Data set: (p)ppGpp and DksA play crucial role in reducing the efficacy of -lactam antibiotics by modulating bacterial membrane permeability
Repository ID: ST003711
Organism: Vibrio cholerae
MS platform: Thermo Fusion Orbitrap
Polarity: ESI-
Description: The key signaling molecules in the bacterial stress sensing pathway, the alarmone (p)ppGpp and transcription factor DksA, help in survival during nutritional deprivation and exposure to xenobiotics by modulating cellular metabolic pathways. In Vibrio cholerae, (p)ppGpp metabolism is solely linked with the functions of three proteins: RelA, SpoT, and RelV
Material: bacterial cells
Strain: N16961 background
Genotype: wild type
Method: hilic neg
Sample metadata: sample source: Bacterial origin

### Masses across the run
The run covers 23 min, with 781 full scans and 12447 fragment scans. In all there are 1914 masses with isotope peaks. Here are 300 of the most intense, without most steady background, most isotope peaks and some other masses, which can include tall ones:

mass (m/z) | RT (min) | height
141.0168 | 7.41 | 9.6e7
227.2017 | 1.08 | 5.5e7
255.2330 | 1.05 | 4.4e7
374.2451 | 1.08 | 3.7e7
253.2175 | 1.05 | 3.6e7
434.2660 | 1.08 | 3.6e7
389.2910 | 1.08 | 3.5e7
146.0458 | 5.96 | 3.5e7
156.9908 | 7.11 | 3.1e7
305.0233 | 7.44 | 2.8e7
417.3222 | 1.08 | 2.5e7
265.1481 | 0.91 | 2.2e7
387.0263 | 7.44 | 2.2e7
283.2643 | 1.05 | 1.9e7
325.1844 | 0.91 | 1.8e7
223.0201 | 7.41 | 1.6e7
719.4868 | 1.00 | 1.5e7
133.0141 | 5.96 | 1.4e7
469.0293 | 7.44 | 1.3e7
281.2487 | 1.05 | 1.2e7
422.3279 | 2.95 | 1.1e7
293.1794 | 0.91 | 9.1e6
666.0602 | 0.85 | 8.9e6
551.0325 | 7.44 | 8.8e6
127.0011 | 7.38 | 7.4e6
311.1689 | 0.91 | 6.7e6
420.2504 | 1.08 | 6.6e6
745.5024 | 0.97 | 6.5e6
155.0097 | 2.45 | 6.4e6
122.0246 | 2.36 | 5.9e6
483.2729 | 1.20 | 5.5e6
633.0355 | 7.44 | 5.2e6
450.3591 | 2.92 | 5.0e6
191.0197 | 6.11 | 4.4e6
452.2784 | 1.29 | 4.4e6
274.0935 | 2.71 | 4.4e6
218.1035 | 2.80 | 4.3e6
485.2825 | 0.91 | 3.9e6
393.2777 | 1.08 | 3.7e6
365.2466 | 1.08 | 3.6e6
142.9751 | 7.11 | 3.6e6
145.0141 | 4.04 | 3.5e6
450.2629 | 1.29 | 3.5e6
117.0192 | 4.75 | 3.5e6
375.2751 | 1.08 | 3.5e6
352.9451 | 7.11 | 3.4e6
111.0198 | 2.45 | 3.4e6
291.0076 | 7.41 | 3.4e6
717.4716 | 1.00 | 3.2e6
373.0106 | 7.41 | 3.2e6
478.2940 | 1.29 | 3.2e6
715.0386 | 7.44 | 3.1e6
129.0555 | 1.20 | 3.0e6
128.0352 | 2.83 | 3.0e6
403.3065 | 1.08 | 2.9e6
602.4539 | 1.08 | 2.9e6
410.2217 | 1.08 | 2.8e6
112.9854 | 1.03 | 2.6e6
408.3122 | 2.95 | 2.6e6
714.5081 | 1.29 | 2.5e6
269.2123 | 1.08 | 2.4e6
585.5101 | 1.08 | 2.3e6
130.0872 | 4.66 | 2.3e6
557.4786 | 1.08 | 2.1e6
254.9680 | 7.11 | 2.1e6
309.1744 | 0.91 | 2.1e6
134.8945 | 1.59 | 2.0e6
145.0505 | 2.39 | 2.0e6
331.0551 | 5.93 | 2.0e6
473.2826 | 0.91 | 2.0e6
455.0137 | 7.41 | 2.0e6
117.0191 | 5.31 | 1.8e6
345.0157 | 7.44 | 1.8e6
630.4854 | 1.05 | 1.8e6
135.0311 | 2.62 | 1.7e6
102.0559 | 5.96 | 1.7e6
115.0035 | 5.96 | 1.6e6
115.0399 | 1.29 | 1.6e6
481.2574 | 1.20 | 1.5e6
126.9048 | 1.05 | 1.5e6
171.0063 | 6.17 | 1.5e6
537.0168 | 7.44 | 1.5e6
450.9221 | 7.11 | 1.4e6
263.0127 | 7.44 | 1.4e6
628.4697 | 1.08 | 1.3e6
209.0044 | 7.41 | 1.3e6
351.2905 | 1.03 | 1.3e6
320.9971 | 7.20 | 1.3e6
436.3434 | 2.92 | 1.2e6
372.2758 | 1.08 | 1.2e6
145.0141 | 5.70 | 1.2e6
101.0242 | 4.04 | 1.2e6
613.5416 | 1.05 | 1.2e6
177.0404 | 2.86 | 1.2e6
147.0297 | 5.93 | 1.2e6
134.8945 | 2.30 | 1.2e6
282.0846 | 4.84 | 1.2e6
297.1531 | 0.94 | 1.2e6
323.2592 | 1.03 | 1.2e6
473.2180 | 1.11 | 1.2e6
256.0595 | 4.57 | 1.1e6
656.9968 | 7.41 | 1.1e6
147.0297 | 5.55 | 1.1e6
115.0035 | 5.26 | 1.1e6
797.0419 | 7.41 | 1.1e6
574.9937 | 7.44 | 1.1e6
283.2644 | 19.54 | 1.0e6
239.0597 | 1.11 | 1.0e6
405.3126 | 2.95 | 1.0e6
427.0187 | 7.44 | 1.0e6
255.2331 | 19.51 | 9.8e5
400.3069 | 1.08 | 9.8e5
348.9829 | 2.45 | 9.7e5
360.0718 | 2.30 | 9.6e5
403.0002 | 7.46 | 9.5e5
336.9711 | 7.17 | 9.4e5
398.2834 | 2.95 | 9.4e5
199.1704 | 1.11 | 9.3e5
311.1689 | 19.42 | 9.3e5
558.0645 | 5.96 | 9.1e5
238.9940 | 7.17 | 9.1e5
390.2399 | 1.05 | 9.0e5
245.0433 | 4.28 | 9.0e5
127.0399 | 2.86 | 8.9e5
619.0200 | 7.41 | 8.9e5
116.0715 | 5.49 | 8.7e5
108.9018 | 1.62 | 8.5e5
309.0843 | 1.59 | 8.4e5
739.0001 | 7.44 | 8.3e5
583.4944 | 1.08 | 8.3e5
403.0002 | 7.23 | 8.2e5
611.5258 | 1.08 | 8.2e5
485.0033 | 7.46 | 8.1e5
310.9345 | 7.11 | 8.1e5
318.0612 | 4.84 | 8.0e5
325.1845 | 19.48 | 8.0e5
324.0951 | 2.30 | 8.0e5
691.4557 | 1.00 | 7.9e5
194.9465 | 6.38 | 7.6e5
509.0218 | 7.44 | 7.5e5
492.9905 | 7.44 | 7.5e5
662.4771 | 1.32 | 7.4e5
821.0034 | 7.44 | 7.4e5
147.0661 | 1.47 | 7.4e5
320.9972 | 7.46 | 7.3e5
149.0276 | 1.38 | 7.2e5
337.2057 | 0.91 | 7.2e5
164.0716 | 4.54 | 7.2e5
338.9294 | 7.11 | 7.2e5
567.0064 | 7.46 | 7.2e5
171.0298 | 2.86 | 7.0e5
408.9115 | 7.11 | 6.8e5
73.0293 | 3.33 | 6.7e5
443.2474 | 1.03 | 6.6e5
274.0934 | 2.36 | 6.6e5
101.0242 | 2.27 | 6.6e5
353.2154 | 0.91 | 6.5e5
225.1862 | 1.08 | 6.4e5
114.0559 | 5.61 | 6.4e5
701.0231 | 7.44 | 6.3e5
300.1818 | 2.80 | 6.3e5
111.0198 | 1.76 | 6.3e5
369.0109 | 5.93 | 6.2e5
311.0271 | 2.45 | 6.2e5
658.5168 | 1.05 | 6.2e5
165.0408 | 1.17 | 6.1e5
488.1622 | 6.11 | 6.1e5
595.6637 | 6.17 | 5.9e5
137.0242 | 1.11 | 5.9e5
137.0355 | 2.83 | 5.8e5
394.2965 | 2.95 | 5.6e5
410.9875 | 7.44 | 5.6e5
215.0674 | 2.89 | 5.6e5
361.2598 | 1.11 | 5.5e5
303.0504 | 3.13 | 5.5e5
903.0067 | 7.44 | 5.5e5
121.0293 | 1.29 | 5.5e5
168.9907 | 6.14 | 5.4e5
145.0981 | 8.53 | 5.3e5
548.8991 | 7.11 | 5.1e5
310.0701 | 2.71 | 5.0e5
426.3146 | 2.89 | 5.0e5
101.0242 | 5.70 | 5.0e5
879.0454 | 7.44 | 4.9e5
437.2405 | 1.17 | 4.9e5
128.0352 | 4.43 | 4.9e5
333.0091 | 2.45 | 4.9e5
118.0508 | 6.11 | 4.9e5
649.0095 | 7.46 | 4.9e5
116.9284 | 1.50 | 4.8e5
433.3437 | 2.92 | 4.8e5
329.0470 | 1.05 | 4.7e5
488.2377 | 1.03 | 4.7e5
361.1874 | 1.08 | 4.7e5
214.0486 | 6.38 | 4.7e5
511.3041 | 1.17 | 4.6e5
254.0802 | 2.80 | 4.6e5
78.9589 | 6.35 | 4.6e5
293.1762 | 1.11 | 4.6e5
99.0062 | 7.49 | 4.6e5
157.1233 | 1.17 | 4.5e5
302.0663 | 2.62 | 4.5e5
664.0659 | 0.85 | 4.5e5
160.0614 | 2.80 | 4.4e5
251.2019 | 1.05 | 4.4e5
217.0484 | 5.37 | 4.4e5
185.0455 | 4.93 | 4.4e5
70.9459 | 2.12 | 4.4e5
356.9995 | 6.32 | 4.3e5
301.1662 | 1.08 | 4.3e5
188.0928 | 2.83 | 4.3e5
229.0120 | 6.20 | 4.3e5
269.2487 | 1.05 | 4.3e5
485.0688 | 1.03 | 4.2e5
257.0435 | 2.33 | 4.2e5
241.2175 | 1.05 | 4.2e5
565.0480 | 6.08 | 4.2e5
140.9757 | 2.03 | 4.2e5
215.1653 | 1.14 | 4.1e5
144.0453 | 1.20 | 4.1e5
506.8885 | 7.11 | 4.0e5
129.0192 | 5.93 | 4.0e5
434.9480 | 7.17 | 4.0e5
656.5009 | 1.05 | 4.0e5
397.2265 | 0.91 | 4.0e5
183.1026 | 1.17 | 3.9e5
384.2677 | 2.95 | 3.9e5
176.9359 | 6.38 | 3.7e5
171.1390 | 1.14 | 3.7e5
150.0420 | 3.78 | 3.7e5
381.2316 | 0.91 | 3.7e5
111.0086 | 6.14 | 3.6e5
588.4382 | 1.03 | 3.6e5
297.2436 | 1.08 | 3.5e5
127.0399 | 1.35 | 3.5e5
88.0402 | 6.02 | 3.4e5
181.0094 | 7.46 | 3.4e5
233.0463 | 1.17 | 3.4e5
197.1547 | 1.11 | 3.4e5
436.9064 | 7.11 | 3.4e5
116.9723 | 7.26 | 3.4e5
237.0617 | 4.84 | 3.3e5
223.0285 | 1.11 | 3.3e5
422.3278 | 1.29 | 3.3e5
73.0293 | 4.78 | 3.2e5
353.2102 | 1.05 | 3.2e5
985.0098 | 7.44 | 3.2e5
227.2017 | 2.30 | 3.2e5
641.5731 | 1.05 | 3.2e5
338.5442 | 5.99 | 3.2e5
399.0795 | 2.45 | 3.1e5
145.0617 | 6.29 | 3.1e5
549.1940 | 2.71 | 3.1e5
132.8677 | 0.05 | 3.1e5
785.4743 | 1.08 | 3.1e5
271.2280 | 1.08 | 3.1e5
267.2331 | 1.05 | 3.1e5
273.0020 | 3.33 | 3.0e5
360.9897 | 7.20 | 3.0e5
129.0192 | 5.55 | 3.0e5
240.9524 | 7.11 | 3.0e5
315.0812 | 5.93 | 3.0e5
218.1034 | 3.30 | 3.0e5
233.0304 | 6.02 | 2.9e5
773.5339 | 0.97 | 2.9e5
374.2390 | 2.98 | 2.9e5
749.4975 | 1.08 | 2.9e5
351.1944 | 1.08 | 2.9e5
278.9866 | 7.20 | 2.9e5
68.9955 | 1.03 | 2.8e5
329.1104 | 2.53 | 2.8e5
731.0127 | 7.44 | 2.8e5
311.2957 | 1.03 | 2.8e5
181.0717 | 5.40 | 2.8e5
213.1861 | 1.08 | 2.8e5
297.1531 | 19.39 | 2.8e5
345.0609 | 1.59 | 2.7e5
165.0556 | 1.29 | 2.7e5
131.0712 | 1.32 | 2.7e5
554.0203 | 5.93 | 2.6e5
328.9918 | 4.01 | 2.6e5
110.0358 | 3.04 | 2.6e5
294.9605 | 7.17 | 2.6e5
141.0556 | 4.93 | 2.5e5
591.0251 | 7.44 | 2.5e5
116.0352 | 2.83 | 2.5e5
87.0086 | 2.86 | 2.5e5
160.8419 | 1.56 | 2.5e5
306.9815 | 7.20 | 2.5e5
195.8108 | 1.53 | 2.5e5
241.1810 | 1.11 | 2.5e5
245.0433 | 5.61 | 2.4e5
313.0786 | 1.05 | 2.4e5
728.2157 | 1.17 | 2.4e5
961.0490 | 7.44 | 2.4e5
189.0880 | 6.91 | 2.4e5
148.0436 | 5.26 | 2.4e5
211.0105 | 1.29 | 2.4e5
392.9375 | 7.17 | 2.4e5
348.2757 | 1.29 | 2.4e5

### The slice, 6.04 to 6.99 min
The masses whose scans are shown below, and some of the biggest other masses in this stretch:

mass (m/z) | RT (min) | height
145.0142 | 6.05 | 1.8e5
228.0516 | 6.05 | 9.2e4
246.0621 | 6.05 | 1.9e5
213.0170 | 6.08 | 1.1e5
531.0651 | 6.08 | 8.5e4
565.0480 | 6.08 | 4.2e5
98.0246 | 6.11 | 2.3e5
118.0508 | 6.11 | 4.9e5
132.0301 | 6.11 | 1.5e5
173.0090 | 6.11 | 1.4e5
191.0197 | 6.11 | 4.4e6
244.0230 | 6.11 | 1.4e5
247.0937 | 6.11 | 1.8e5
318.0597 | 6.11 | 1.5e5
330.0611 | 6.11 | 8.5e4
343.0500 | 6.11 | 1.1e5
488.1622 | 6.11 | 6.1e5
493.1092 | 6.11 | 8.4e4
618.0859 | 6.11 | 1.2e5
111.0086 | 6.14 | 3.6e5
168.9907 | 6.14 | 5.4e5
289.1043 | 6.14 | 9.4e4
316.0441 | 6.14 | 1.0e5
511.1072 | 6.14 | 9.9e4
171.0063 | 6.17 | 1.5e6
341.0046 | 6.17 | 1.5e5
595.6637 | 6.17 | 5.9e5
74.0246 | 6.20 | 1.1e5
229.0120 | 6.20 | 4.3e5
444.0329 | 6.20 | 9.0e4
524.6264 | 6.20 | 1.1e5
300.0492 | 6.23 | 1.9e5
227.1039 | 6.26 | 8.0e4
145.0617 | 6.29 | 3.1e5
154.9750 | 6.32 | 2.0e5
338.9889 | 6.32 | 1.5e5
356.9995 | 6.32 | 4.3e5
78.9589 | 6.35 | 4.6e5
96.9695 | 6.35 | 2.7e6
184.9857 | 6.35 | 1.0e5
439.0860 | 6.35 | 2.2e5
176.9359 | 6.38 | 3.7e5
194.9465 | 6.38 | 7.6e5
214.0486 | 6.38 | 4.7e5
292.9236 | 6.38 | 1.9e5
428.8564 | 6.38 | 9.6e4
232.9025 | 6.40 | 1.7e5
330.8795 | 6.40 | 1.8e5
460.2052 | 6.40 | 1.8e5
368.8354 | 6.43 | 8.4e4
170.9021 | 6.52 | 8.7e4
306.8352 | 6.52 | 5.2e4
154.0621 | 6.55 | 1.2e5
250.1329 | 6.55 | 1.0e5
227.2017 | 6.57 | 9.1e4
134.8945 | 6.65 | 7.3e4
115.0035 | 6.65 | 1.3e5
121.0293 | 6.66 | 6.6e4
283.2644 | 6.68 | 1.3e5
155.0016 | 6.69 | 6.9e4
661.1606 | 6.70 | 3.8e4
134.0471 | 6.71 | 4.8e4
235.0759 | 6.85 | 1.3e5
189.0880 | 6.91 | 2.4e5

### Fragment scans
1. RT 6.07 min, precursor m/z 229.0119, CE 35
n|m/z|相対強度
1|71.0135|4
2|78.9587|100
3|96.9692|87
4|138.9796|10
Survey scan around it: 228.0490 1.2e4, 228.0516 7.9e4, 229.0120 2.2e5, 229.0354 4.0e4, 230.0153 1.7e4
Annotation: [M-H]- of C5H11O8P; best candidate, uncertain: Ribose-5-phosphate, O=CC(O)C(O)C(O)COP(=O)(O)O.
Assigned peaks:
71.0135 = C3H3O2-
78.9587 = O3P-
96.9692 = H2O4P-
138.9796 = C2H4O5P-
Possible structures for C5H11O8P [M-H]- (probability):
0.59 Ribose-5-phosphate, O=CC(O)C(O)C(O)COP(=O)(O)O
0.08 Ribose 5-phosphate, O=P(O)(O)OCC1OC(O)C(O)C1O
0.33 other

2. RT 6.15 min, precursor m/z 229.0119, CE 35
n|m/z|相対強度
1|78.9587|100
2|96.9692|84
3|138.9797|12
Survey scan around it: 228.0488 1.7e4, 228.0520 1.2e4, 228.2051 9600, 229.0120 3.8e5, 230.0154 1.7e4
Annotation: Ion formula C5H10O8P-; adduct and structure open.
Assigned peaks:
78.9587 = O3P-
96.9692 = H2O4P-
138.9797 = C2H4O5P-

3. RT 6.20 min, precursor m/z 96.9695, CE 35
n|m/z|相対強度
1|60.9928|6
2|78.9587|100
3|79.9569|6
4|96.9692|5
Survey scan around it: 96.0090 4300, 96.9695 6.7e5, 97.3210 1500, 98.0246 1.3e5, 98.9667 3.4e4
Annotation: Ion formula H2O4P-; adduct and structure open. Possibly formed in the source.
Assigned peaks:
78.9587 = O3P-
96.9692 = H2O4P- (precursor)

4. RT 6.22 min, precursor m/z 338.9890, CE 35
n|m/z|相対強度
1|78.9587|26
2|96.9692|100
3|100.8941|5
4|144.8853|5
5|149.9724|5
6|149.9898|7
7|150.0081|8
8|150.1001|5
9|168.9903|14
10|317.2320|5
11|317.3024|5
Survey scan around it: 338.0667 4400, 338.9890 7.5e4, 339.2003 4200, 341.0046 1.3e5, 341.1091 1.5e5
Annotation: Ion formula C6H13O12P2-; adduct and structure open.
Assigned peaks:
78.9587 = O3P-
96.9692 = H2O4P-
168.9903 = C3H6O6P-

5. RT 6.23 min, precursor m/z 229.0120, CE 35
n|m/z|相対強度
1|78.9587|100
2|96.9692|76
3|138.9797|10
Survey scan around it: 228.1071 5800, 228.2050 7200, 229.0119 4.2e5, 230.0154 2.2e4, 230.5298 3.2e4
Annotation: Ion formula C5H10O8P-; adduct and structure open.
Assigned peaks:
78.9587 = O3P-
96.9692 = H2O4P-
138.9797 = C2H4O5P-

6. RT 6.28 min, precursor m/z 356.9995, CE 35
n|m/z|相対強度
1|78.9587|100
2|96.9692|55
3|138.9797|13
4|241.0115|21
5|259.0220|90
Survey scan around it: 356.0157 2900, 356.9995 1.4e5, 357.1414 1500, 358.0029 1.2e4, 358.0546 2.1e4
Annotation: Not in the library, but it fragments like Fructose 1,6-biphosphate (O=C(C(O)COP(=O)(O)O)C(O)C(O)COP(=O)(O)O) offset by +18.0106 = +H2O. That gives C6H15O13P2-. The link is tentative.
Assigned peaks:
78.9587 = O3P-
96.9692 = H2O4P-
138.9797 = C2H4O5P-
259.0220 = C6H12O9P-

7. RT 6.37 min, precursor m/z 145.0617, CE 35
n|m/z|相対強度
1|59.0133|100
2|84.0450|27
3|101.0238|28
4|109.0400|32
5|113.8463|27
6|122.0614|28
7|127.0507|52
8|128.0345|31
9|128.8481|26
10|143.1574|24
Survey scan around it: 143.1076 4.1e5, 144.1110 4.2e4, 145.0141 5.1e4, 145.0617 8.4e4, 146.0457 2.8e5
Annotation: Ion C5H9N2O3-, likely [M-H]- of C5H10N2O3; structure open.
Assigned peaks:
59.0133 = C2H3O2-
84.0450 = C4H6NO-
101.0238 = C4H5O3-
109.0400 = C5H5N2O-
127.0507 = C5H7N2O2-
128.0345 = C5H6NO3-
Possible structures for C5H10N2O3 [M-H]- (probability):
0.27 Glutamine, NC(=O)CCC(N)C(=O)O
0.73 other

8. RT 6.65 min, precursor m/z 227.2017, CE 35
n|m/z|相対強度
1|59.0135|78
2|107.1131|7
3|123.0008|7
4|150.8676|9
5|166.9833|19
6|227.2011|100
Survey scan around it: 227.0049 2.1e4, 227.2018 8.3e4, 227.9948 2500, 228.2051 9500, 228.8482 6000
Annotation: Ion C14H27O2-, likely [M-H]- of C14H28O2; structure open.
Assigned peaks:
59.0135 = C2H3O2-
227.2011 = C14H27O2- (precursor)
Possible structures for C14H28O2 [M-H]- (probability):
0.25 Dodecyl acetate, CCCCCCCCCCCCOC(C)=O
0.75 other

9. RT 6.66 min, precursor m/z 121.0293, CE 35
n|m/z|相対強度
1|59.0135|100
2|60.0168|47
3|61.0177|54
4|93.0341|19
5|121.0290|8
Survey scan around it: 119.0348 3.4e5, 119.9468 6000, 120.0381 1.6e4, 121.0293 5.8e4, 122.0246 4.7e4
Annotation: Ion C7H5O2-, likely [M-H]- of C7H6O2; structure open.

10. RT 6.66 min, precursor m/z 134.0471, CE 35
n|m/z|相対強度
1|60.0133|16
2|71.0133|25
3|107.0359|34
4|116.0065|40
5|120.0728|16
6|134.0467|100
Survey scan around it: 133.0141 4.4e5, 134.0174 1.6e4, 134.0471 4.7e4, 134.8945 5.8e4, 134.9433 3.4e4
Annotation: Ion formula probably C5H4N5-. This scan alone may not settle the call.

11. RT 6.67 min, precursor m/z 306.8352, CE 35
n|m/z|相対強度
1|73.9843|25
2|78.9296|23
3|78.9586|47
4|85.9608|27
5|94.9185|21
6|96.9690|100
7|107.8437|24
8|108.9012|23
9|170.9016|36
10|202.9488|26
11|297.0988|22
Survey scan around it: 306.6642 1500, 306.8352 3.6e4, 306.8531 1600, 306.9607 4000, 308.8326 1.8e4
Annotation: Reads as inorganic or metal-containing ion.

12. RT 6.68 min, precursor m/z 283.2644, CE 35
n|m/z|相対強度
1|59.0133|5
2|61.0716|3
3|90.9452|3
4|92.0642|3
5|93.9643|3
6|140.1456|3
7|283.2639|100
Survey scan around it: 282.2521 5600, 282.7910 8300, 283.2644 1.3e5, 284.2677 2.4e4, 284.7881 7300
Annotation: Ion formula C18H35O2-; adduct and structure open.

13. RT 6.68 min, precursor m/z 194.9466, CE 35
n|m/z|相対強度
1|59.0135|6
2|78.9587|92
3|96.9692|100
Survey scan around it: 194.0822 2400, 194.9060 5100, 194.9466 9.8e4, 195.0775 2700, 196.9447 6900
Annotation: Reads as inorganic or metal-containing ion.

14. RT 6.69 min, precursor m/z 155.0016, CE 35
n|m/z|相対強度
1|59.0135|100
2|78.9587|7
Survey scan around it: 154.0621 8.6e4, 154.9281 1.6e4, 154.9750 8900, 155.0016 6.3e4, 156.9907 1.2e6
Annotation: Ion formula probably C3H7O5S-. This spectrum alone may not be enough to confirm it.
Assigned peaks:
59.0135 = C2H3O2-
Possible structures for C3H8O5S [M-H]- (probability):
0.45 LLQ, O=S(=O)(O)CC(O)CO
0.03 2,2-dihydroxypropane-1-sulfonic acid, CC(O)(O)CS(=O)(=O)O
0.52 other

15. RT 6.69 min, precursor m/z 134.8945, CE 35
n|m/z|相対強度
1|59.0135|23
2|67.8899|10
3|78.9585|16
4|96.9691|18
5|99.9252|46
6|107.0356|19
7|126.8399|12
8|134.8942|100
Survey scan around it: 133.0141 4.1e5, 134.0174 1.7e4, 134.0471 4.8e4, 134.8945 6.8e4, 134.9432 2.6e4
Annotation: Reads as inorganic or metal-containing ion. This scan alone may not settle the call.

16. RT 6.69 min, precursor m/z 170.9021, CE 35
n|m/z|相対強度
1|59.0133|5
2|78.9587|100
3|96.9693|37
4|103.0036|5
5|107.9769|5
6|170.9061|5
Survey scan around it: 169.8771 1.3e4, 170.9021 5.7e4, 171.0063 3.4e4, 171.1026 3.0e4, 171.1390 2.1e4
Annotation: No confident formula. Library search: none. The spectrum may be mixed.

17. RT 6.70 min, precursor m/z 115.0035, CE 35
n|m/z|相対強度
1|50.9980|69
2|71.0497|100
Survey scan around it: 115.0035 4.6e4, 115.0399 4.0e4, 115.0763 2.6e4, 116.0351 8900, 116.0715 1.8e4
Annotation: Ion formula C4H3O4-; adduct and structure open. This scan alone may not settle the call. Much of the strong signal is not assigned to this ion. The spectrum may be mixed.

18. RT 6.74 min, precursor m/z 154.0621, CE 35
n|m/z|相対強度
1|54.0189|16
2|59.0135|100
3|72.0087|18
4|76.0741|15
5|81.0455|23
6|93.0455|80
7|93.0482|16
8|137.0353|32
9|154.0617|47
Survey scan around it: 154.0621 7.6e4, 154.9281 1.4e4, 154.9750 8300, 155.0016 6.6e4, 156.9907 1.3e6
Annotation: Likely histidine, NC(Cc1c[nH]cn1)C(=O)O (C6H9N3O2, [M-H]-).
Assigned peaks:
59.0135 = C2H3O2- acetate or sugar cross-ring ion
72.0087 = C2H2NO2-
81.0455 = C4H5N2- from *Cc1c[nH]cn1
93.0455 = C5H5N2-
137.0353 = C6H5N2O2-
154.0617 = C6H8N3O2- (precursor)
Possible structures for C6H9N3O2 [M-H]- (probability):
0.88 histidine, NC(Cc1c[nH]cn1)C(=O)O
0.12 other

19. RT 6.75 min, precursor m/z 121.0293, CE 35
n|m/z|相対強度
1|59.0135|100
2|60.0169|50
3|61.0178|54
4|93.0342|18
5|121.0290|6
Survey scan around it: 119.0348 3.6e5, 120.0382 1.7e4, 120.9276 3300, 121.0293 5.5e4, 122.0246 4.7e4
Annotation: Ion C7H5O2-, likely [M-H]- of C7H6O2; structure open.

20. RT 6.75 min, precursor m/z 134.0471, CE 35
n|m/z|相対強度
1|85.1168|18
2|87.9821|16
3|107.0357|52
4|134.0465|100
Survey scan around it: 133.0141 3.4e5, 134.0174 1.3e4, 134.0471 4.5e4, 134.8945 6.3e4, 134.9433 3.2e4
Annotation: Ion formula probably C5H4N5-.
Assigned peaks:
107.0357 = C4H3N4-
134.0465 = C5H4N5- (precursor)

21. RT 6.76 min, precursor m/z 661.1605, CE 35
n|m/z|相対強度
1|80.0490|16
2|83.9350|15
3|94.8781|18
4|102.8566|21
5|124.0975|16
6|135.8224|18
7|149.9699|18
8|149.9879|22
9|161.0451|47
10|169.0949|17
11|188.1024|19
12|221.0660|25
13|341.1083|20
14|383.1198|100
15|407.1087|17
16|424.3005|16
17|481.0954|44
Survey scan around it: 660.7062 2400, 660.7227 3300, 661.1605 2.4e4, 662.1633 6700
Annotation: Losses from the precursor: C6H12O6 to 481.0954. No confident formula. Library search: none.

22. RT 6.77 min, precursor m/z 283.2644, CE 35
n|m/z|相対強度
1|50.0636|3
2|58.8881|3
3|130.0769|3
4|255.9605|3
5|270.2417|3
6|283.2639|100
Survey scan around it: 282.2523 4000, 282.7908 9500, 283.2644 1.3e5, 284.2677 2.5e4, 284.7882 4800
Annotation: Ion formula probably C18H35O2-.

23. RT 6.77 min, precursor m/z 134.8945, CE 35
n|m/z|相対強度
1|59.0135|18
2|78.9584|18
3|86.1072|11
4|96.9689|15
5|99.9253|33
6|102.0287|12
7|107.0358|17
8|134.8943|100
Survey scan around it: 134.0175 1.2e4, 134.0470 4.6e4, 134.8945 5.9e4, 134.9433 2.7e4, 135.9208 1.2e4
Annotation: Reads as inorganic or metal-containing ion. This scan alone may not settle the call. The spectrum may be mixed.

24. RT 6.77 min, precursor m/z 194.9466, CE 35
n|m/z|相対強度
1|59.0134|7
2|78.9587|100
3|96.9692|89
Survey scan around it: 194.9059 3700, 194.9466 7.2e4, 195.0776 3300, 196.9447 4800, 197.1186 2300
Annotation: Likely salt cluster ion: C2H5O6PK-.

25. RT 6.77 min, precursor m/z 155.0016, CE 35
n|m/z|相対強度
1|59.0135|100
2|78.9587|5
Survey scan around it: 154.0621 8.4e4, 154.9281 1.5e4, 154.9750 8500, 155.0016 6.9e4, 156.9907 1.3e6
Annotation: Ion formula probably C3H7O5S-. This spectrum alone may not be enough to confirm it.
Assigned peaks:
59.0135 = C2H3O2-
Possible structures for C3H8O5S [M-H]- (probability):
0.45 LLQ, O=S(=O)(O)CC(O)CO
0.03 2,2-dihydroxypropane-1-sulfonic acid, CC(O)(O)CS(=O)(=O)O
0.52 other

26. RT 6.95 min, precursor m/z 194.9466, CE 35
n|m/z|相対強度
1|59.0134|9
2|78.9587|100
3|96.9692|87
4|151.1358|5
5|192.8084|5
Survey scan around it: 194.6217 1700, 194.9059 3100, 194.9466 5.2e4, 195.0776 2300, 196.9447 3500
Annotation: Likely salt cluster ion: C2H5O6PK-.

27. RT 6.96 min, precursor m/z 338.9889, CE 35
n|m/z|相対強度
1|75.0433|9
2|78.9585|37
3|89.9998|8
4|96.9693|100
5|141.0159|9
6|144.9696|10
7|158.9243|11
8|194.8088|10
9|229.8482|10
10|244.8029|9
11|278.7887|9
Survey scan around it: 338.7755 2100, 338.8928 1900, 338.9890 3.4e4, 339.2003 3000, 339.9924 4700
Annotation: Ion C6H13O12P2-, likely [M-H]- of C6H14O12P2; structure open. This scan alone may not settle the call.
Assigned peaks:
78.9585 = O3P-
96.9693 = H2O4P-
144.9696 = C4H2O4P-

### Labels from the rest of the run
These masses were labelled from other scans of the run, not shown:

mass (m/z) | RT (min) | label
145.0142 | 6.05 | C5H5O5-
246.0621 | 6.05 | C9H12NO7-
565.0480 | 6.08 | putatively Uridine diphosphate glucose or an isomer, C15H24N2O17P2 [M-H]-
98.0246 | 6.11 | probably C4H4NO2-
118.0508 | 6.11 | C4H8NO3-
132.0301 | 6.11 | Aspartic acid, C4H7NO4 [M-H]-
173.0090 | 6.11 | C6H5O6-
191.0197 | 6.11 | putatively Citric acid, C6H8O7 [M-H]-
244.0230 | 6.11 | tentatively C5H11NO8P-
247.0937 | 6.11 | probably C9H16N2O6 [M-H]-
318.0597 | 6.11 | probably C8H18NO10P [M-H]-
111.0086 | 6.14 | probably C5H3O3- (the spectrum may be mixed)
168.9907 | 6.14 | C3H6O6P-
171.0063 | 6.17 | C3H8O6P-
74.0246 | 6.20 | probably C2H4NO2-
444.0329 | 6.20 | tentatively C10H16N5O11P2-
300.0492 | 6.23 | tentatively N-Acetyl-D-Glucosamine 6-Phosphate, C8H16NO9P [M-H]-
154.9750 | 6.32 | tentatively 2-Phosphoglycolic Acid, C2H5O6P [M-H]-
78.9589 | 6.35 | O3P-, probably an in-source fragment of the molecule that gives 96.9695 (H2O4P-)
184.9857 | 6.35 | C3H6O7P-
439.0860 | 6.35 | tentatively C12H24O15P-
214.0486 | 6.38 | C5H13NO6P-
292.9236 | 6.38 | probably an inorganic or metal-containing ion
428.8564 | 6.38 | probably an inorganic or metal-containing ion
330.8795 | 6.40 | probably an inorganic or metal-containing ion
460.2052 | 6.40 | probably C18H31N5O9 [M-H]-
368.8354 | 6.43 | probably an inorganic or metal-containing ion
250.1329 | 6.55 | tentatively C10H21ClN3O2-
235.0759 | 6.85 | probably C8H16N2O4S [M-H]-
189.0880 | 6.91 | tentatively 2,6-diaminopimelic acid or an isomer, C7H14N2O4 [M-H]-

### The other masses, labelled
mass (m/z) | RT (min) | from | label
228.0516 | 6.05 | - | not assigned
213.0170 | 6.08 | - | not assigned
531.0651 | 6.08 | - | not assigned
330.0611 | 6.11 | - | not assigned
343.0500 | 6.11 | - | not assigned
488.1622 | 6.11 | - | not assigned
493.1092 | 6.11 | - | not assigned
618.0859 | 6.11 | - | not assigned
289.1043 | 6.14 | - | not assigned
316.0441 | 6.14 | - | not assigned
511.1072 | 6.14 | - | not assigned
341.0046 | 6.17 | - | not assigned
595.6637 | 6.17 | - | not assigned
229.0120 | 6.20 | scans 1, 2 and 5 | tentatively Ribose-5-phosphate, C5H11O8P [M-H]-
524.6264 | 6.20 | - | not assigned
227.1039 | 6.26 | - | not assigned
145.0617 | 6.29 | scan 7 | probably C5H10N2O3 [M-H]-
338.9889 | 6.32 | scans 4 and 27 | probably C6H14O12P2 [M-H]-
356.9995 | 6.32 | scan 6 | C6H15O13P2-
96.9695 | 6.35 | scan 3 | probably H2O4P-
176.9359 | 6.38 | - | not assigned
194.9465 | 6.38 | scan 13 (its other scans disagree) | probably an inorganic or metal-containing ion
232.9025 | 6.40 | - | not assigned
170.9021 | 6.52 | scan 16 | not assigned
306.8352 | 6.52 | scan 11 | probably an inorganic or metal-containing ion
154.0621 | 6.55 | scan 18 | likely histidine, C6H9N3O2 [M-H]-
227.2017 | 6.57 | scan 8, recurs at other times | probably C14H28O2 [M-H]- (perhaps background, or a peak's tail)
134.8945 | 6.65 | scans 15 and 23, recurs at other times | probably an inorganic or metal-containing ion (perhaps background, or a peak's tail)
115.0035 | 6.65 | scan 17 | probably C4H3O4- (the spectrum may be mixed)
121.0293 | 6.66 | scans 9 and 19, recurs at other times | probably C7H6O2 [M-H]- (perhaps background, or a peak's tail)
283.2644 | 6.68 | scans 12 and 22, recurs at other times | probably C18H35O2- (perhaps background, or a peak's tail)
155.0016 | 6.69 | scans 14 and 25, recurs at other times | tentatively C3H7O5S- (perhaps background, or a peak's tail)
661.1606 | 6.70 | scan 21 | not assigned
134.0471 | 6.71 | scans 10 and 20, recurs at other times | tentatively C5H4N5- (perhaps background, or a peak's tail)